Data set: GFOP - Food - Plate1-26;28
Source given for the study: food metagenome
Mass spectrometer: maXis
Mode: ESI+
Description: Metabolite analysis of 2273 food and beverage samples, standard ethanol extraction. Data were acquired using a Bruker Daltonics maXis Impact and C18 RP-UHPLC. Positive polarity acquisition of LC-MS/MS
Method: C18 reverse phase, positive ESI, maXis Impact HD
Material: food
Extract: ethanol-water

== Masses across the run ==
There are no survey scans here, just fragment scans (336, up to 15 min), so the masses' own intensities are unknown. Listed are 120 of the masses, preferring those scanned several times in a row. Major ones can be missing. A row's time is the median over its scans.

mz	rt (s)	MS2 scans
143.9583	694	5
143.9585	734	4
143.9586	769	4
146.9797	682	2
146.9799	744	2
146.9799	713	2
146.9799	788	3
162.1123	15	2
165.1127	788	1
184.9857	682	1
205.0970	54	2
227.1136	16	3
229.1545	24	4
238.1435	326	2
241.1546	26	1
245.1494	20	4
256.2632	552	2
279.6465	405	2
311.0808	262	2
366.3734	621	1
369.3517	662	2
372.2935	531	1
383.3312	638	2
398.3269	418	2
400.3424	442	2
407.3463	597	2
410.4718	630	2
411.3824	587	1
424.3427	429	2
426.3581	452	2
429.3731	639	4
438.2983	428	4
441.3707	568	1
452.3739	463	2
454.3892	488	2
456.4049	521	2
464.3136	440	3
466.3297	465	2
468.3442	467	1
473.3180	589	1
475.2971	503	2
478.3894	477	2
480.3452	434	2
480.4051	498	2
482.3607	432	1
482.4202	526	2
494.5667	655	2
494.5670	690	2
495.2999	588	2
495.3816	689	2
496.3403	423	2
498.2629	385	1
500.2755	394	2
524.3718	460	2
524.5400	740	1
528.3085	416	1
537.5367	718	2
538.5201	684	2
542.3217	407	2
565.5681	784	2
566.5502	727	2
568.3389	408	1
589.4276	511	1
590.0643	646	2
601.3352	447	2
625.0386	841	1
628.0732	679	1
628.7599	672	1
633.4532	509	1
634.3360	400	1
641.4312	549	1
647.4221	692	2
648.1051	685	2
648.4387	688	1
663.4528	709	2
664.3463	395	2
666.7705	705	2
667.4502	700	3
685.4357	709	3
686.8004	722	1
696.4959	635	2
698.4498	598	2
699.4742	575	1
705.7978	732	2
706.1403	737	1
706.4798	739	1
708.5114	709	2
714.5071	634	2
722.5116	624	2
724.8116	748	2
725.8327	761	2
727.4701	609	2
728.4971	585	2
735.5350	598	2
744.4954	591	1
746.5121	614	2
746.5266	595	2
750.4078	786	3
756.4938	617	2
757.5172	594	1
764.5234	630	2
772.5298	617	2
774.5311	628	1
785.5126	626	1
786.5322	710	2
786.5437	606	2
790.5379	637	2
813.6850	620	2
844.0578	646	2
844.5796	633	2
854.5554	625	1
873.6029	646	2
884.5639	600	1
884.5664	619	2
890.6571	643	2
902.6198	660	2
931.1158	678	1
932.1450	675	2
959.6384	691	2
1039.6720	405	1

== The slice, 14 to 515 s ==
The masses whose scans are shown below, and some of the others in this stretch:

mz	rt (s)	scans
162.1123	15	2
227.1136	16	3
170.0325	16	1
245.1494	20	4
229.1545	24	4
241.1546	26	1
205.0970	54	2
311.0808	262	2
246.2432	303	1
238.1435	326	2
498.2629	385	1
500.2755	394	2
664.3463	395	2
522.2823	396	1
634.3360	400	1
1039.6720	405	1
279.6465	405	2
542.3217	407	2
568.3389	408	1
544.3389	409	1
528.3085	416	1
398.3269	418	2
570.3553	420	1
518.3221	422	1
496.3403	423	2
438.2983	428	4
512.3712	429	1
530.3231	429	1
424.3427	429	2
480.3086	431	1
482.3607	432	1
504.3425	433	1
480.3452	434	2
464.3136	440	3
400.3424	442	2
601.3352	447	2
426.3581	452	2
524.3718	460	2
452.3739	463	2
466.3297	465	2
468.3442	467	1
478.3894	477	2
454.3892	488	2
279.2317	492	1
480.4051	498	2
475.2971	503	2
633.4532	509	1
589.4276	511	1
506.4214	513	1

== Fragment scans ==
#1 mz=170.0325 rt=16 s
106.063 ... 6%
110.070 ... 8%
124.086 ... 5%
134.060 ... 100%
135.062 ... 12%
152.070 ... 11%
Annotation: Best ion formula, uncertain: C4H9KN3O2+. Another ion of the same compound would help confirm this. Some main peaks are unassigned, so the spectrum may be mixed.

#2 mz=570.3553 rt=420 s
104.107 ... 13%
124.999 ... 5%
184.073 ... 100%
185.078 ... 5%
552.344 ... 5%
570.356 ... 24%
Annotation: [M+H]+ of LPC 22:5, C30H52NO7P (rule-based lipid annotation). Double-bond position and branching are not determined.
Peak assignments: 570.356 = precursor | 552.344 = C30H51NO6P+ (loss of H2O) | 184.073 = C5H15NO4P+ | 124.999 = C2H6O4P+ | 104.107 = C5H14NO+

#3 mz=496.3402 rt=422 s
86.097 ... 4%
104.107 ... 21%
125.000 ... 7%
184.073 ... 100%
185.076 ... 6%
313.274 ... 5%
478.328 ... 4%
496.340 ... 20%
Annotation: Level 3: LPC 16:0 | C24H50NO7P | [M+H]+.
Peak assignments: 496.340 = precursor | 478.328 = C24H49NO6P+ (loss of H2O) | 313.274 = C19H37O3+ | 184.073 = C5H15NO4P+ | 125.000 = C2H6O4P+ | 104.107 = C5H14NO+ | 86.097 = C5H12N+

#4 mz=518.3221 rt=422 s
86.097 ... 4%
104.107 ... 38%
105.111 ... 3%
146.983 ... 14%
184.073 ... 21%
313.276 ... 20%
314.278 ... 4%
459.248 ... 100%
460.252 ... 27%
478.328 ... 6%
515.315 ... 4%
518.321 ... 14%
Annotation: Elutes with scan 3, and the two masses fit one molecule, C24H50NO7P, as [M+H]+ there and [M+Na]+ here. [M+Na]+ of C24H50NO7P. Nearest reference: LPC 16:0; the fit is partial. The spectrum gives chain length, not branching or attachment site. Belongs to lysophosphatidylcholine.
Peak assignments: 518.321 = precursor | 459.248 = C21H41NaO7P+ (loss of C3H9N) | 313.276 = C22H35N+• | 146.983 = C2H5NaO4P+ | 104.107 = C5H14NO+ | 86.097 = C5H12N+

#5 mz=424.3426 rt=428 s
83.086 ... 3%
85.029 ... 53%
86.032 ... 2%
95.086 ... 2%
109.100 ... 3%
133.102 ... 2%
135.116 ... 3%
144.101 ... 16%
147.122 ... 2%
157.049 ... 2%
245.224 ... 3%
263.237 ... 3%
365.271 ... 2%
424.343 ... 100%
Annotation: CAR 18:2, C25H45NO4, [M+H]+; acylcarnitine by its class-specific fragments.
Peak assignments: 424.343 = precursor | 263.237 = C18H31O+ | 144.101 = C7H14NO2+ | 135.116 = C10H15+ | 133.102 = C10H13+ | 85.029 = C4H5O2+ | 83.086 = C6H11+

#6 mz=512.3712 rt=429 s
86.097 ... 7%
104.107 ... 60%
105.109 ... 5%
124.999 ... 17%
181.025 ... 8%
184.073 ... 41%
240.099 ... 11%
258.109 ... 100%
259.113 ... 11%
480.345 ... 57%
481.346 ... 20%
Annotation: C25H55NO7P+; most likely C25H54NO7P as [M+H]+. No structure assigned. Class: Glycerophospholipids.
Chance of each structure for C25H54NO7P [M+H]+: 1-O-(2-methoxyhexadecyl)-glycerol-3-phosphocholine, CCCCCCCCCCCCCCC(COCC(O)COP(=O)([O-])OCC[N+](C)(C)C)OC, p=0.23 | CCCCCCCCCCCCCCCC(OC)OCC(O)COP(=O)([O-])OCC[N+](C)(C)C (in silico), p=0.13 | not listed, p=0.64
Peak assignments: 480.345 = C24H51NO6P+ (loss of CH4O) | 258.109 = C8H21NO6P+ | 240.099 = C8H19NO5P+ | 184.073 = C5H15NO4P+ | 181.025 = C5H10O5P+ | 124.999 = C2H6O4P+ | 104.107 = C5H14NO+ | 86.097 = C5H12N+

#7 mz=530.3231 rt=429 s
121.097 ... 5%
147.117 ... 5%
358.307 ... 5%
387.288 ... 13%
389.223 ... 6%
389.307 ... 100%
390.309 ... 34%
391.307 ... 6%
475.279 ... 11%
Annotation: lysophosphatidylethanolamine; LPE 22:4; C27H48NO7P; [M+H]+. The chain is known only by its carbons and double bonds.
Peak assignments: 389.307 = C25H41O3+ | 387.288 = C25H39O3+ | 147.117 = C11H15+

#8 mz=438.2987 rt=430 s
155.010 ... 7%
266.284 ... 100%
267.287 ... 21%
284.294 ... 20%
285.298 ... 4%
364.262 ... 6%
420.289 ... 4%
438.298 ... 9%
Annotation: C21H44NO6P, seen as [M+H]+: LPE O-16:1. The chain is known only by its carbons and double bonds. Belongs to ether lysophosphatidylethanolamine.
Peak assignments: 438.298 = precursor | 420.289 = C21H43NO5P+ (loss of H2O) | 364.262 = C18H39NO4P+ (loss of C3H6O2) | 284.294 = C18H38NO+ | 266.284 = C18H36N+ | 155.010 = C3H8O5P+

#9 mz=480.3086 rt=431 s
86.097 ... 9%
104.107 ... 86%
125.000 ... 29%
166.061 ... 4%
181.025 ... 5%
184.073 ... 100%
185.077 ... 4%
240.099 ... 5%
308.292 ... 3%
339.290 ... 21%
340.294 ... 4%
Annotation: The ion is C23H47NO7P+. Class: Glycerophospholipids.
Peak assignments: 339.290 = C21H39O3+ | 240.099 = C8H19NO5P+ | 184.073 = C5H15NO4P+ | 125.000 = C2H6O4P+ | 104.107 = C5H14NO+ | 86.097 = C5H12N+

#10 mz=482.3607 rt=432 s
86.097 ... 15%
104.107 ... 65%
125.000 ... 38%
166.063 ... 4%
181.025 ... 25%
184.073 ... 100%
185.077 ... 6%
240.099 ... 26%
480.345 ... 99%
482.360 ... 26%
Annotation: C24H52NO6P, [M+H]+: LPC O-16:0 or an isomer (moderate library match). (ether lysophosphatidylcholine).
Peak assignments: 482.360 = precursor | 240.099 = C8H19NO5P+ | 184.073 = C5H15NO4P+ | 181.025 = C5H10O5P+ | 125.000 = C2H6O4P+ | 104.107 = C5H14NO+

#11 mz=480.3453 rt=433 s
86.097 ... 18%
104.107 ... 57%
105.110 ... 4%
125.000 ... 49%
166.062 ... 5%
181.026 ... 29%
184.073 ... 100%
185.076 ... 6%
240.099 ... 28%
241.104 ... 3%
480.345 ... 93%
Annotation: The ion is C24H51NO6P+. Class: Glycerophospholipids.
Peak assignments: 480.345 = precursor | 240.099 = C8H19NO5P+ | 184.073 = C5H15NO4P+ | 181.026 = C5H10O5P+ | 166.062 = C5H13NO3P+ | 125.000 = C2H6O4P+ | 104.107 = C5H14NO+ | 86.097 = C5H12N+

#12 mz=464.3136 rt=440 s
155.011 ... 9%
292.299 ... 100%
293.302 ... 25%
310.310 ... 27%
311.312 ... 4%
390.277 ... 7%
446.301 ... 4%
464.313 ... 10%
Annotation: C23H47NO6P+; most likely C23H46NO6P as [M+H]+. No structure assigned. Class: Glycerophospholipids.
Chance of each structure for C23H46NO6P [M+H]+: CCCCCC=CCC=CCCCCCCCCNCCOP(=O)(O)OCC(O)CO (in silico), p=0.14 | not listed, p=0.86
Peak assignments: 464.313 = precursor | 446.301 = C23H45NO5P+ (loss of H2O) | 390.277 = C20H41NO4P+ (loss of C3H6O2) | 310.310 = C20H40NO+ | 292.299 = C20H38N+ | 155.011 = C3H8O5P+

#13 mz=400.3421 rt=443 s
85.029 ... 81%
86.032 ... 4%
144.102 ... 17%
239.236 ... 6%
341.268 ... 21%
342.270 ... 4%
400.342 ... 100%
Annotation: Fragments are those of a acylcarnitine. Mass fits CAR 16:0, C23H45NO4, as [M+H]+.
Peak assignments: 400.342 = precursor | 341.268 = C20H37O4+ (loss of C3H9N) | 239.236 = C16H31O+ | 144.102 = C7H14NO2+ | 85.029 = C4H5O2+

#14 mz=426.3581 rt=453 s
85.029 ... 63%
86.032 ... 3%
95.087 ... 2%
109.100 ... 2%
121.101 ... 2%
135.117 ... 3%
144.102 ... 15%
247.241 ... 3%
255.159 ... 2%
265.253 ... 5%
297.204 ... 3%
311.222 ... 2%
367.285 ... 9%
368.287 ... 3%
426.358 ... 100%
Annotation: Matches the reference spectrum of CAR 18:1: C25H47NO4, ion [M+H]+. Double-bond position and branching are not determined. Compound class: acylcarnitine.
Peak assignments: 426.358 = precursor | 367.285 = C22H39O4+ (loss of C3H9N) | 311.222 = C18H31O4+ | 265.253 = C18H33O+ | 255.159 = C14H23O4+ | 247.241 = C18H31+ | 144.102 = C7H14NO2+ | 135.117 = C10H15+ | 85.029 = C4H5O2+

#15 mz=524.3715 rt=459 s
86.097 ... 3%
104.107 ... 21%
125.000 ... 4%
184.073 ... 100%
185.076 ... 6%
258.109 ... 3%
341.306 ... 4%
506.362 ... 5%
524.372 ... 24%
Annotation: Lipid: LPC 18:0 (C26H54NO7P, [M+H]+). The spectrum gives chain length, not branching or attachment site.
Peak assignments: 524.372 = precursor | 506.362 = C26H53NO6P+ (loss of H2O) | 341.306 = C21H41O3+ | 184.073 = C5H15NO4P+ | 125.000 = C2H6O4P+ | 104.107 = C5H14NO+

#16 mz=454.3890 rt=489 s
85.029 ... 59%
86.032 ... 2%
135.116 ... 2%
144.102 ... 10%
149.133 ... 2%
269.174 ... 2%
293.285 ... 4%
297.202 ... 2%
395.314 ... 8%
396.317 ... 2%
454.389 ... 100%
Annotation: acylcarnitine; CAR 20:1; C27H51NO4; [M+H]+.
Peak assignments: 454.389 = precursor | 395.314 = C24H43O4+ (loss of C3H9N) | 293.285 = C20H37O+ | 144.102 = C7H14NO2+ | 85.029 = C4H5O2+

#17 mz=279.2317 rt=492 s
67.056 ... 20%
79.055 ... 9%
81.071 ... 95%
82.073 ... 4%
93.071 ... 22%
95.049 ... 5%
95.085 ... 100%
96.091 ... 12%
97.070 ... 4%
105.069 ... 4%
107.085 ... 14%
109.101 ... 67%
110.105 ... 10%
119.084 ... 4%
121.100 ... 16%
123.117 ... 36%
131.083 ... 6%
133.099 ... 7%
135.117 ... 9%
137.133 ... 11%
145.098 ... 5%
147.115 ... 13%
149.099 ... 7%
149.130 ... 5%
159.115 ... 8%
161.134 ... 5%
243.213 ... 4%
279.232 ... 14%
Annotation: Likely the lipid FA 18:3 (C18H30O2, [M+H]+).
Peak assignments: 279.232 = precursor | 137.133 = C10H17+ | 135.117 = C10H15+ | 123.117 = C9H15+ | 121.100 = C9H13+ | 109.101 = C8H13+ | 107.085 = C8H11+ | 105.069 = C8H9+ | 95.085 = C7H11+ | 95.049 = C6H7O+ | 93.071 = C7H9+ | 81.071 = C6H9+ | 79.055 = C6H7+

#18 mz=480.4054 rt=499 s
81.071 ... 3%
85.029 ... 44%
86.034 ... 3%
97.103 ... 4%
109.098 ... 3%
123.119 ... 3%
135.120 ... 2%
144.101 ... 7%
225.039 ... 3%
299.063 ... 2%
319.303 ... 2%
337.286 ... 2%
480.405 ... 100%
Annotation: Best ion formula, uncertain: C29H54NO4+. Class: Fatty Acyls. This scan alone may not settle the call.
Peak assignments: 480.405 = precursor | 144.101 = C7H14NO2+ | 85.029 = C4H5O2+ | 81.071 = C6H9+

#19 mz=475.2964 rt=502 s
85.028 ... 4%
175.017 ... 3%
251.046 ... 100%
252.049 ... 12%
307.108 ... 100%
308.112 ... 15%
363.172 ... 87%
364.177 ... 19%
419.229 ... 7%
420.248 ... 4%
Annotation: C28H44O4P+; most likely C28H43O4P as [M+H]+. No structure assigned. Class: Organic phosphoric acids and derivatives.
Peak assignments: 363.172 = C20H28O4P+ | 307.108 = C16H20O4P+ | 251.046 = C12H12O4P+

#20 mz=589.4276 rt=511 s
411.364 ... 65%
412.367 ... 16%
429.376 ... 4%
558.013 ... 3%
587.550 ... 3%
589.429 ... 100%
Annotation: Best ion formula, uncertain: C30H62NaO9+. Another ion of the same compound would help confirm this.

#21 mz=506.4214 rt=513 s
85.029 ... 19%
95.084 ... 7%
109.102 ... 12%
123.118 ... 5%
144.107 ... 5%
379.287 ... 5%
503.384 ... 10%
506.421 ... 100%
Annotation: Tentatively the lipid CAR 24:3 (C31H56NO4, [M]+).
Peak assignments: 506.421 = precursor | 123.118 = C9H15+ | 109.102 = C8H13+ | 85.029 = C4H5O2+

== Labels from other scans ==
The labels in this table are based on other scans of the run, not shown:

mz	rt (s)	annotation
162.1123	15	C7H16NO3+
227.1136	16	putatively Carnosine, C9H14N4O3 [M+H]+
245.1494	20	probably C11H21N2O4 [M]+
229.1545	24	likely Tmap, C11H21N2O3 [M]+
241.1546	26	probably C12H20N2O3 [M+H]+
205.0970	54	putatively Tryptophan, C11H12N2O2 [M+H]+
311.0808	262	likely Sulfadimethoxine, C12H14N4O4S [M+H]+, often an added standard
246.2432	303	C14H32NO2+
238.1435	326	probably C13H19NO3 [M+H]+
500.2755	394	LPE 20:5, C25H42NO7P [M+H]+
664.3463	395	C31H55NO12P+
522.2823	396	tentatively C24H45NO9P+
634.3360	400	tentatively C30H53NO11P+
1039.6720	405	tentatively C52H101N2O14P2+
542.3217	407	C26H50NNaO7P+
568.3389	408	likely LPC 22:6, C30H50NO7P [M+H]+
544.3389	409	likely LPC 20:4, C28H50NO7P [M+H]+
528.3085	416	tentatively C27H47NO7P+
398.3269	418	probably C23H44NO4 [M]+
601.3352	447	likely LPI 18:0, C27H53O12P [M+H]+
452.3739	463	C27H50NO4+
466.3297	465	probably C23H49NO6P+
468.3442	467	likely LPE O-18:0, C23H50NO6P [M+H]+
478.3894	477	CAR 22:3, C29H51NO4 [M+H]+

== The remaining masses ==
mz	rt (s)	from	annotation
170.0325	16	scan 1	tentatively C4H9KN3O2+ (the spectrum may be mixed)
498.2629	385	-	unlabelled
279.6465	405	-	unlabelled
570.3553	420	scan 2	LPC 22:5, C30H52NO7P [M+H]+
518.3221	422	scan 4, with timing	probably [M+Na]+ of the molecule that gives 496.3403 (LPC 16:0)
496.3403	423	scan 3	LPC 16:0, C24H50NO7P [M+H]+
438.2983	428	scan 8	putatively LPE O-16:1, C21H44NO6P [M+H]+
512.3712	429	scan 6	probably C25H54NO7P [M+H]+
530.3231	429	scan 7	LPE 22:4, C27H48NO7P [M+H]+
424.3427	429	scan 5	CAR 18:2, C25H45NO4 [M+H]+
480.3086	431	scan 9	C23H47NO7P+
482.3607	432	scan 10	tentatively LPC O-16:0 or an isomer, C24H52NO6P [M+H]+
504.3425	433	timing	probably [M+Na]+ of the molecule that gives 482.3607 (tentatively LPC O-16:0 or an isomer)
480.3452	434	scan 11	C24H51NO6P+
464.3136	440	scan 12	probably C23H46NO6P [M+H]+
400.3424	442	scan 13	CAR 16:0, C23H45NO4 [M+H]+
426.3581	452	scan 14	putatively CAR 18:1, C25H47NO4 [M+H]+
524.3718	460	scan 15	LPC 18:0, C26H54NO7P [M+H]+
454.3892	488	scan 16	CAR 20:1, C27H51NO4 [M+H]+
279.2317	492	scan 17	likely FA 18:3, C18H30O2 [M+H]+
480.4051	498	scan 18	tentatively C29H54NO4+
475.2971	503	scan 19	probably C28H43O4P [M+H]+
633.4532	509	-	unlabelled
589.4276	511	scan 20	tentatively C30H62NaO9+
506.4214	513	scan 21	tentatively CAR 24:3, C31H56NO4 [M]+

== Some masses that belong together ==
- At 423 s, 2 masses probably come from one molecule, LPC 16:0 (C24H50NO7P): 496.3403 [M+H]+ and 518.3221 [M+Na]+.
- At 432 s, 2 masses probably come from one molecule, tentatively LPC O-16:0 or an isomer (C24H52NO6P): 482.3607 [M+H]+ and 504.3425 [M+Na]+.